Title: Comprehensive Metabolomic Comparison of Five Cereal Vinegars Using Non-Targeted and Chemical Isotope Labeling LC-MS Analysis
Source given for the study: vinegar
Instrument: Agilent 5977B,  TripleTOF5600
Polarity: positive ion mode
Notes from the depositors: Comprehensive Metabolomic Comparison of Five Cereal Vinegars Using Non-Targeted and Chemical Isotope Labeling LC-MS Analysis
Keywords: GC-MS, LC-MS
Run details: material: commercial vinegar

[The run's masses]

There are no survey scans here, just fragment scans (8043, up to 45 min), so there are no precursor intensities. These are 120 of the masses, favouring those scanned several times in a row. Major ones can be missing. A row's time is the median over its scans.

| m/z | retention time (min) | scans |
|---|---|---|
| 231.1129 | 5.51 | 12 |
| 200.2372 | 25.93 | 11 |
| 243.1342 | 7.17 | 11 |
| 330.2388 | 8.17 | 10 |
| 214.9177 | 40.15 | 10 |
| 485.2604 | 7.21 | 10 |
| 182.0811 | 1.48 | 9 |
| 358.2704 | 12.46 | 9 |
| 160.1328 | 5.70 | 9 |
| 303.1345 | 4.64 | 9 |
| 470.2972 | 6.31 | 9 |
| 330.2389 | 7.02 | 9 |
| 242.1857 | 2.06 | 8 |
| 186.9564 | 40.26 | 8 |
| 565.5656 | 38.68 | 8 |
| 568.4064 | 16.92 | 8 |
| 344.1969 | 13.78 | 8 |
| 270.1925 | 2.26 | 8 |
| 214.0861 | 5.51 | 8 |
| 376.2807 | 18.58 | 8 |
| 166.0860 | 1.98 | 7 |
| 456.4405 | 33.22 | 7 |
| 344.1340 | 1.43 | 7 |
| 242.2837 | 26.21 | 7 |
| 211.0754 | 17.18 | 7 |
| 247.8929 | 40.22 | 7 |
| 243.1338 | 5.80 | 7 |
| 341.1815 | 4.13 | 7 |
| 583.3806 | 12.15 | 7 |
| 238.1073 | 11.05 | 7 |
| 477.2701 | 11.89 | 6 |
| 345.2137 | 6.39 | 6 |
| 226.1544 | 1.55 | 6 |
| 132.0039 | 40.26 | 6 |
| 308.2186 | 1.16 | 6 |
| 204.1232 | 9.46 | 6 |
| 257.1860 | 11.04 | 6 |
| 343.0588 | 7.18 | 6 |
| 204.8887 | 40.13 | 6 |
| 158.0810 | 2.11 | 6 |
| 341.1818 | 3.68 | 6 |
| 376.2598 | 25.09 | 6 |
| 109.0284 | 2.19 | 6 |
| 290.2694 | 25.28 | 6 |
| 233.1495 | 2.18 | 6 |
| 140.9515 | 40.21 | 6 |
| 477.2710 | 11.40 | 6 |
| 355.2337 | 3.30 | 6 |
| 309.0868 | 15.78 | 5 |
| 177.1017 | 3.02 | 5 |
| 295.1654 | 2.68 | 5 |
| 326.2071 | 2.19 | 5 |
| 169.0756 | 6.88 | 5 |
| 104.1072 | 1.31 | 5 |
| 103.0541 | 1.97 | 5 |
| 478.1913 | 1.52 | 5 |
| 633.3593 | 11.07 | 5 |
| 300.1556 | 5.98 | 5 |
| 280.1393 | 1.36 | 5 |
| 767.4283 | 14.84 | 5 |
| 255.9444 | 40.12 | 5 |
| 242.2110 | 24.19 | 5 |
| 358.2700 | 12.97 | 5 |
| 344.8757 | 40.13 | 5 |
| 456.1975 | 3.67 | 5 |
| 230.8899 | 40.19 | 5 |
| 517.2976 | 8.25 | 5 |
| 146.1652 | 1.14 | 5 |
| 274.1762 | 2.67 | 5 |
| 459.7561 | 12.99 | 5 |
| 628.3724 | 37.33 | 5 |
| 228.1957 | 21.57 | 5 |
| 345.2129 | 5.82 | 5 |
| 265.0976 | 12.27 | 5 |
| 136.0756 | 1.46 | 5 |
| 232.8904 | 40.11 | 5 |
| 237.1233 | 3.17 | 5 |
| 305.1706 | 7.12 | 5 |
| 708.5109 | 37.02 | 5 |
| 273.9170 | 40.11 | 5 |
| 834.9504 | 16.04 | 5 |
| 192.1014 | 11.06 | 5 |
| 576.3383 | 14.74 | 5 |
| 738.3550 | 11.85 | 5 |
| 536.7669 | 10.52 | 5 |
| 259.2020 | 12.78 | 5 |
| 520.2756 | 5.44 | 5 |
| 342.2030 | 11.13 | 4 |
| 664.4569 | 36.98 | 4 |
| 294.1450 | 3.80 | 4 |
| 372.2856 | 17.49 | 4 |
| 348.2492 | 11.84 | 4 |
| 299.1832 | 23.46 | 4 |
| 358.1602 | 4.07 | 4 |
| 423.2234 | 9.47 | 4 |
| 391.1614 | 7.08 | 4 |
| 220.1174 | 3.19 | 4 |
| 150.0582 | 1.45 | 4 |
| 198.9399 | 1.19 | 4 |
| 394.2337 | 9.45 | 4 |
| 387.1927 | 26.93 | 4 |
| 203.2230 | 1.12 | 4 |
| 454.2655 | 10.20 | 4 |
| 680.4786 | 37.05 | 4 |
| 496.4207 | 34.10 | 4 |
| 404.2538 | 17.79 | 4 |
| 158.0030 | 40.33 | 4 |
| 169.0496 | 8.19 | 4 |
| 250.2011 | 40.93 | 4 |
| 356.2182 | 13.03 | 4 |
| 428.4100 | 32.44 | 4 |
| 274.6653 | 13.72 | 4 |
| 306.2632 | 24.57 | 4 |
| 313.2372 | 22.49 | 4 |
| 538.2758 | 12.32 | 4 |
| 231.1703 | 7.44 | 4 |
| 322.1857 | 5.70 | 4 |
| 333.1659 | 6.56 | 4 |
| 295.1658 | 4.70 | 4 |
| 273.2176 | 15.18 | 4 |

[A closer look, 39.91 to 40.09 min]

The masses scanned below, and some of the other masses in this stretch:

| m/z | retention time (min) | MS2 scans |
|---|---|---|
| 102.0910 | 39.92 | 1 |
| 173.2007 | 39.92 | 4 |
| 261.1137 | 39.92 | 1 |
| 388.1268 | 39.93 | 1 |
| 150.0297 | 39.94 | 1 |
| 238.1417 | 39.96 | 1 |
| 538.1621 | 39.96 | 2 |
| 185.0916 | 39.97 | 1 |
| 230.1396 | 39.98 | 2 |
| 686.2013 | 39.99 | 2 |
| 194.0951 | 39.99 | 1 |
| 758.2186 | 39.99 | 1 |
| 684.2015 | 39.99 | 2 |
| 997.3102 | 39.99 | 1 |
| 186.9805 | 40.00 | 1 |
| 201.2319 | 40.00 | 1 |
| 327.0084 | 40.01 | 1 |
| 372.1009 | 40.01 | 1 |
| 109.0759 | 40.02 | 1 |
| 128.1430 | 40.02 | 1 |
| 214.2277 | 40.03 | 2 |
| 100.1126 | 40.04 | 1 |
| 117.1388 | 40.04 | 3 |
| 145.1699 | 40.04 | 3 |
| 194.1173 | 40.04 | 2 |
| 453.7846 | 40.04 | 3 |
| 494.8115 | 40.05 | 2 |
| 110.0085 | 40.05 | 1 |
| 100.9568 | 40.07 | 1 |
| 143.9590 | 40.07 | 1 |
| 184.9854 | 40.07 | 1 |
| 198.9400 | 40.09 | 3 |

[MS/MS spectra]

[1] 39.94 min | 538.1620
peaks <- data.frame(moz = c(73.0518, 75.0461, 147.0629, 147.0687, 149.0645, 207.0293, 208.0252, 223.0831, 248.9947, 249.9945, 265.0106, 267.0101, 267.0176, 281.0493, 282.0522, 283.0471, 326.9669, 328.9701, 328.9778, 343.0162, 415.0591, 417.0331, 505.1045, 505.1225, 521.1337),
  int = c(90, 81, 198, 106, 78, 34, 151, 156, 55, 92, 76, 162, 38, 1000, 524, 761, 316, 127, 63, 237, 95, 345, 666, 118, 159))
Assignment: No confident formula. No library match.

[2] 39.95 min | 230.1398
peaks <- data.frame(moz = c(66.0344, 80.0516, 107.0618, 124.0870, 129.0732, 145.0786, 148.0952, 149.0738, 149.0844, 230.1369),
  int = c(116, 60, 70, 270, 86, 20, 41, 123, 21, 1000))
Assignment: Small ions: 124.0870 C6H10N3+, 66.0344 C4H4N+. No confident formula. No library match.

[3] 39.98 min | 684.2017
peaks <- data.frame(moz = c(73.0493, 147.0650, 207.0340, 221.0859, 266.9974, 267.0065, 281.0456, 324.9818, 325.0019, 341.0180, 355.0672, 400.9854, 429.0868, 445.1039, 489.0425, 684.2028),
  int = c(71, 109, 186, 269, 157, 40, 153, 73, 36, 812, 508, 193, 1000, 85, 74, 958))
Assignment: Reads as siloxane background ion.

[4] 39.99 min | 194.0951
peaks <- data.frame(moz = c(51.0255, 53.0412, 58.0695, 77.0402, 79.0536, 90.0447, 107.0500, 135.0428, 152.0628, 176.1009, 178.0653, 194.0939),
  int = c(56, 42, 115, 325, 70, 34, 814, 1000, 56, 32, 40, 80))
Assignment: Small ions: 107.0500 C7H7O+, 79.0536 C6H7+. No confident formula. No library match.

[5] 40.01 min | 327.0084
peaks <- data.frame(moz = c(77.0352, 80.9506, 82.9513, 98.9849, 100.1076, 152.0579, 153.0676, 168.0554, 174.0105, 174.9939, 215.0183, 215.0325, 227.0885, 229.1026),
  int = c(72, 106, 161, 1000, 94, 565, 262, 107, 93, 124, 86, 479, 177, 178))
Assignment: Best ion formula, uncertain: C9H19Cl3O4P+.

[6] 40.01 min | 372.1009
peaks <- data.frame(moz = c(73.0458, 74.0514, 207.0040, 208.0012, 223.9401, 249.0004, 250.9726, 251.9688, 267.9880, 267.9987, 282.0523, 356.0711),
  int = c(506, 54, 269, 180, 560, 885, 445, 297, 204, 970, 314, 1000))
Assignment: Best ion formula, uncertain: C18H18N3O4S+. Some main peaks are unassigned, so the spectrum may be mixed.

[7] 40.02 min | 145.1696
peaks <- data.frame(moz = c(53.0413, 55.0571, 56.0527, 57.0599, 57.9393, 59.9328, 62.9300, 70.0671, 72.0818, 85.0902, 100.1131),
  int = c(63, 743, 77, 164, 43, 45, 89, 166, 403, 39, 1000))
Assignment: Ion C8H21N2+, likely [M+H]+ of C8H20N2; structure open. Likely class: Organonitrogen compounds.
Annotated peaks:
  72.0818 C4H10N+ loss of C4H11N
  100.1131 C6H14N+ loss of C2H7N

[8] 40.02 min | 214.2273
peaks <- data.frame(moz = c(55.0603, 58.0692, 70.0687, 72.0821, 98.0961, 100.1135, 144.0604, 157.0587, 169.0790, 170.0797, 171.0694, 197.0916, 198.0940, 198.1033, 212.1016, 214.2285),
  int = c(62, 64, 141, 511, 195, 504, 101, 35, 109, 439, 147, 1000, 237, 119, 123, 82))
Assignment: The ion is C12H28N3+. This ion alone may not settle the call. Some main peaks are unassigned, so the spectrum may be mixed.

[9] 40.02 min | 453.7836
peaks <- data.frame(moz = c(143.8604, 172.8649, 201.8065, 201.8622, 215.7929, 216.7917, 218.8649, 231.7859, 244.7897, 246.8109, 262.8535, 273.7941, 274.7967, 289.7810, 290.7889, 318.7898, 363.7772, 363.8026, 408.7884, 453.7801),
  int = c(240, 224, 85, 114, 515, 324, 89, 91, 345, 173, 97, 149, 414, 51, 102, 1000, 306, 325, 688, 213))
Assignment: Reads as inorganic or metal-containing ion.

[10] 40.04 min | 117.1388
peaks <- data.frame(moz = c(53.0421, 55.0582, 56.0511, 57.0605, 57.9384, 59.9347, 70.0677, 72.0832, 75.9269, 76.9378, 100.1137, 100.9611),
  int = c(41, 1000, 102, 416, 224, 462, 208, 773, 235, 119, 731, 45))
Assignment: Ion C6H17N2+, likely [M+H]+ of C6H16N2; structure open. Some main peaks are unassigned, so the spectrum may be mixed.

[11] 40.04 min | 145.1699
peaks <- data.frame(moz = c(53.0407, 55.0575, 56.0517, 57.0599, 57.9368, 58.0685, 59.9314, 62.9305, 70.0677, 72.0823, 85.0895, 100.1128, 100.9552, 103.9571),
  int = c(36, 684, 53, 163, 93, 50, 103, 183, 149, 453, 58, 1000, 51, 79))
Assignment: Ion C8H21N2+, likely [M+H]+ of C8H20N2; structure open.

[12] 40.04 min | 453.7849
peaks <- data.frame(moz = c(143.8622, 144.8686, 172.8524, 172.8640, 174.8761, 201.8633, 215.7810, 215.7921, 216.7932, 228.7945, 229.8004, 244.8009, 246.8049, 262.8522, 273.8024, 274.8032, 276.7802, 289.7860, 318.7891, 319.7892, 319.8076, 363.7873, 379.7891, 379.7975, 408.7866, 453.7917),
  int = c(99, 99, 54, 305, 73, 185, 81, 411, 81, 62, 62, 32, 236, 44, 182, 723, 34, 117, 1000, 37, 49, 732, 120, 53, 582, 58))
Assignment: Reads as inorganic or metal-containing ion.

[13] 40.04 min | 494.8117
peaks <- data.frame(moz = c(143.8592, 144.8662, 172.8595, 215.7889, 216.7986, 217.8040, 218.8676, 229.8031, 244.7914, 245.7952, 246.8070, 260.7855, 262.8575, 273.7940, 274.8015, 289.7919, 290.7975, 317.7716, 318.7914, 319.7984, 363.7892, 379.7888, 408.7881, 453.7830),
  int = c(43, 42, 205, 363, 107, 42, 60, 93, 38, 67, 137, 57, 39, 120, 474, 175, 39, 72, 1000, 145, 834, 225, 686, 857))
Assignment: Reads as inorganic or metal-containing ion.

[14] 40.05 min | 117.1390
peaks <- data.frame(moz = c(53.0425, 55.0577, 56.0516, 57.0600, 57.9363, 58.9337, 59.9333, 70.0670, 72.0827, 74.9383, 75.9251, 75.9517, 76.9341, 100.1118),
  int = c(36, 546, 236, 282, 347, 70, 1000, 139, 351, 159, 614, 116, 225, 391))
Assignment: Ion C6H17N2+, likely [M+H]+ of C6H16N2; structure open. Some main peaks are unassigned, so the spectrum may be mixed.

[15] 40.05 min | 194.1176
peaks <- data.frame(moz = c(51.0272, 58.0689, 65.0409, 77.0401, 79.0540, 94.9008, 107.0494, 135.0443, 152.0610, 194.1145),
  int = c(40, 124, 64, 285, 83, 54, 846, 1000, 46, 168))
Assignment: The ion is C11H16NO2+.
Candidates for C11H16NO2 [M]+, with the chance of each:
  (4-carboxyphenyl)methyl-trimethylazanium, C[N+](C)(C)Cc1ccc(C(=O)O)cc1 0.12
  C[N+](C)(C)CC(=O)c1ccc(O)cc1 (in silico) 0.05
  other 0.83
Annotated peaks:
  79.0540 C6H7+ loss of C5H9NO2
  107.0494 C7H7O+ loss of C4H9NO
  135.0443 C8H7O2+ loss of C3H9N

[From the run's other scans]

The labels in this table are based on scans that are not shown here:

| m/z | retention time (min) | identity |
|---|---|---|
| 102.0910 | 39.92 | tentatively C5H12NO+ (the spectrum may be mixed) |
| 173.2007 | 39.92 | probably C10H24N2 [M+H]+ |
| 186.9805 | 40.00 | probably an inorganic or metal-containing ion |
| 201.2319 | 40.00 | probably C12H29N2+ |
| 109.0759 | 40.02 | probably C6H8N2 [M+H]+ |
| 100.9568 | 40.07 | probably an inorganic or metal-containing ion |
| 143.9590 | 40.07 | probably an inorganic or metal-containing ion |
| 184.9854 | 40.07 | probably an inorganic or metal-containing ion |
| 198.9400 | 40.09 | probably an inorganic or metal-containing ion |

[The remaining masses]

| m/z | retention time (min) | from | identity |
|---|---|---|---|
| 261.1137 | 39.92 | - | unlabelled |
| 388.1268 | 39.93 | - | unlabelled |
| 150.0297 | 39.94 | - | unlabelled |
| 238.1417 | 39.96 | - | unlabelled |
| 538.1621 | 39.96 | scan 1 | unlabelled |
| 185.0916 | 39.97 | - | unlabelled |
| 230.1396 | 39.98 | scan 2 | unlabelled |
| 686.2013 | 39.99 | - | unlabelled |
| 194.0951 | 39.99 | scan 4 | unlabelled |
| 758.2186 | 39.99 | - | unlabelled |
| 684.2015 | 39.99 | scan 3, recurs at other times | probably a siloxane background ion (perhaps background, or a peak's tail) |
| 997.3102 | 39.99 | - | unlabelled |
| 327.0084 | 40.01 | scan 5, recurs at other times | tentatively C9H19Cl3O4P+ (perhaps background, or a peak's tail) |
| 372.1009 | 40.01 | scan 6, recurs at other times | tentatively C18H18N3O4S+ (the spectrum may be mixed) (perhaps background, or a peak's tail) |
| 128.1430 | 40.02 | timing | probably [M+H-NH3]+ of the molecule that gives 145.1699 (C8H20N2) |
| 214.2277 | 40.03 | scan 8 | probably C12H28N3+ (the spectrum may be mixed) |
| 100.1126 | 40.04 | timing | probably [M+H-NH3]+ of the molecule that gives 117.1388 (C6H16N2) |
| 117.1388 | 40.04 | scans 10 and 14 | probably C6H16N2 [M+H]+ (the spectrum may be mixed) |
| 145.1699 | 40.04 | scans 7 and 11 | probably C8H20N2 [M+H]+ |
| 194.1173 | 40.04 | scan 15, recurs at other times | C11H16NO2+ (perhaps background, or a peak's tail) |
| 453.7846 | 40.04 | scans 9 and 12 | probably an inorganic or metal-containing ion |
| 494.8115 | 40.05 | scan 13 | probably an inorganic or metal-containing ion |
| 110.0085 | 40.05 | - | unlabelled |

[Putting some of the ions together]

- At 40.04 min, 2 masses probably come from one molecule, C6H16N2: 117.1388 [M+H]+ and 100.1126 [M+H-NH3]+.
- At 40.04 min, 2 masses probably come from one molecule, C8H20N2: 145.1699 [M+H]+ and 128.1430 [M+H-NH3]+.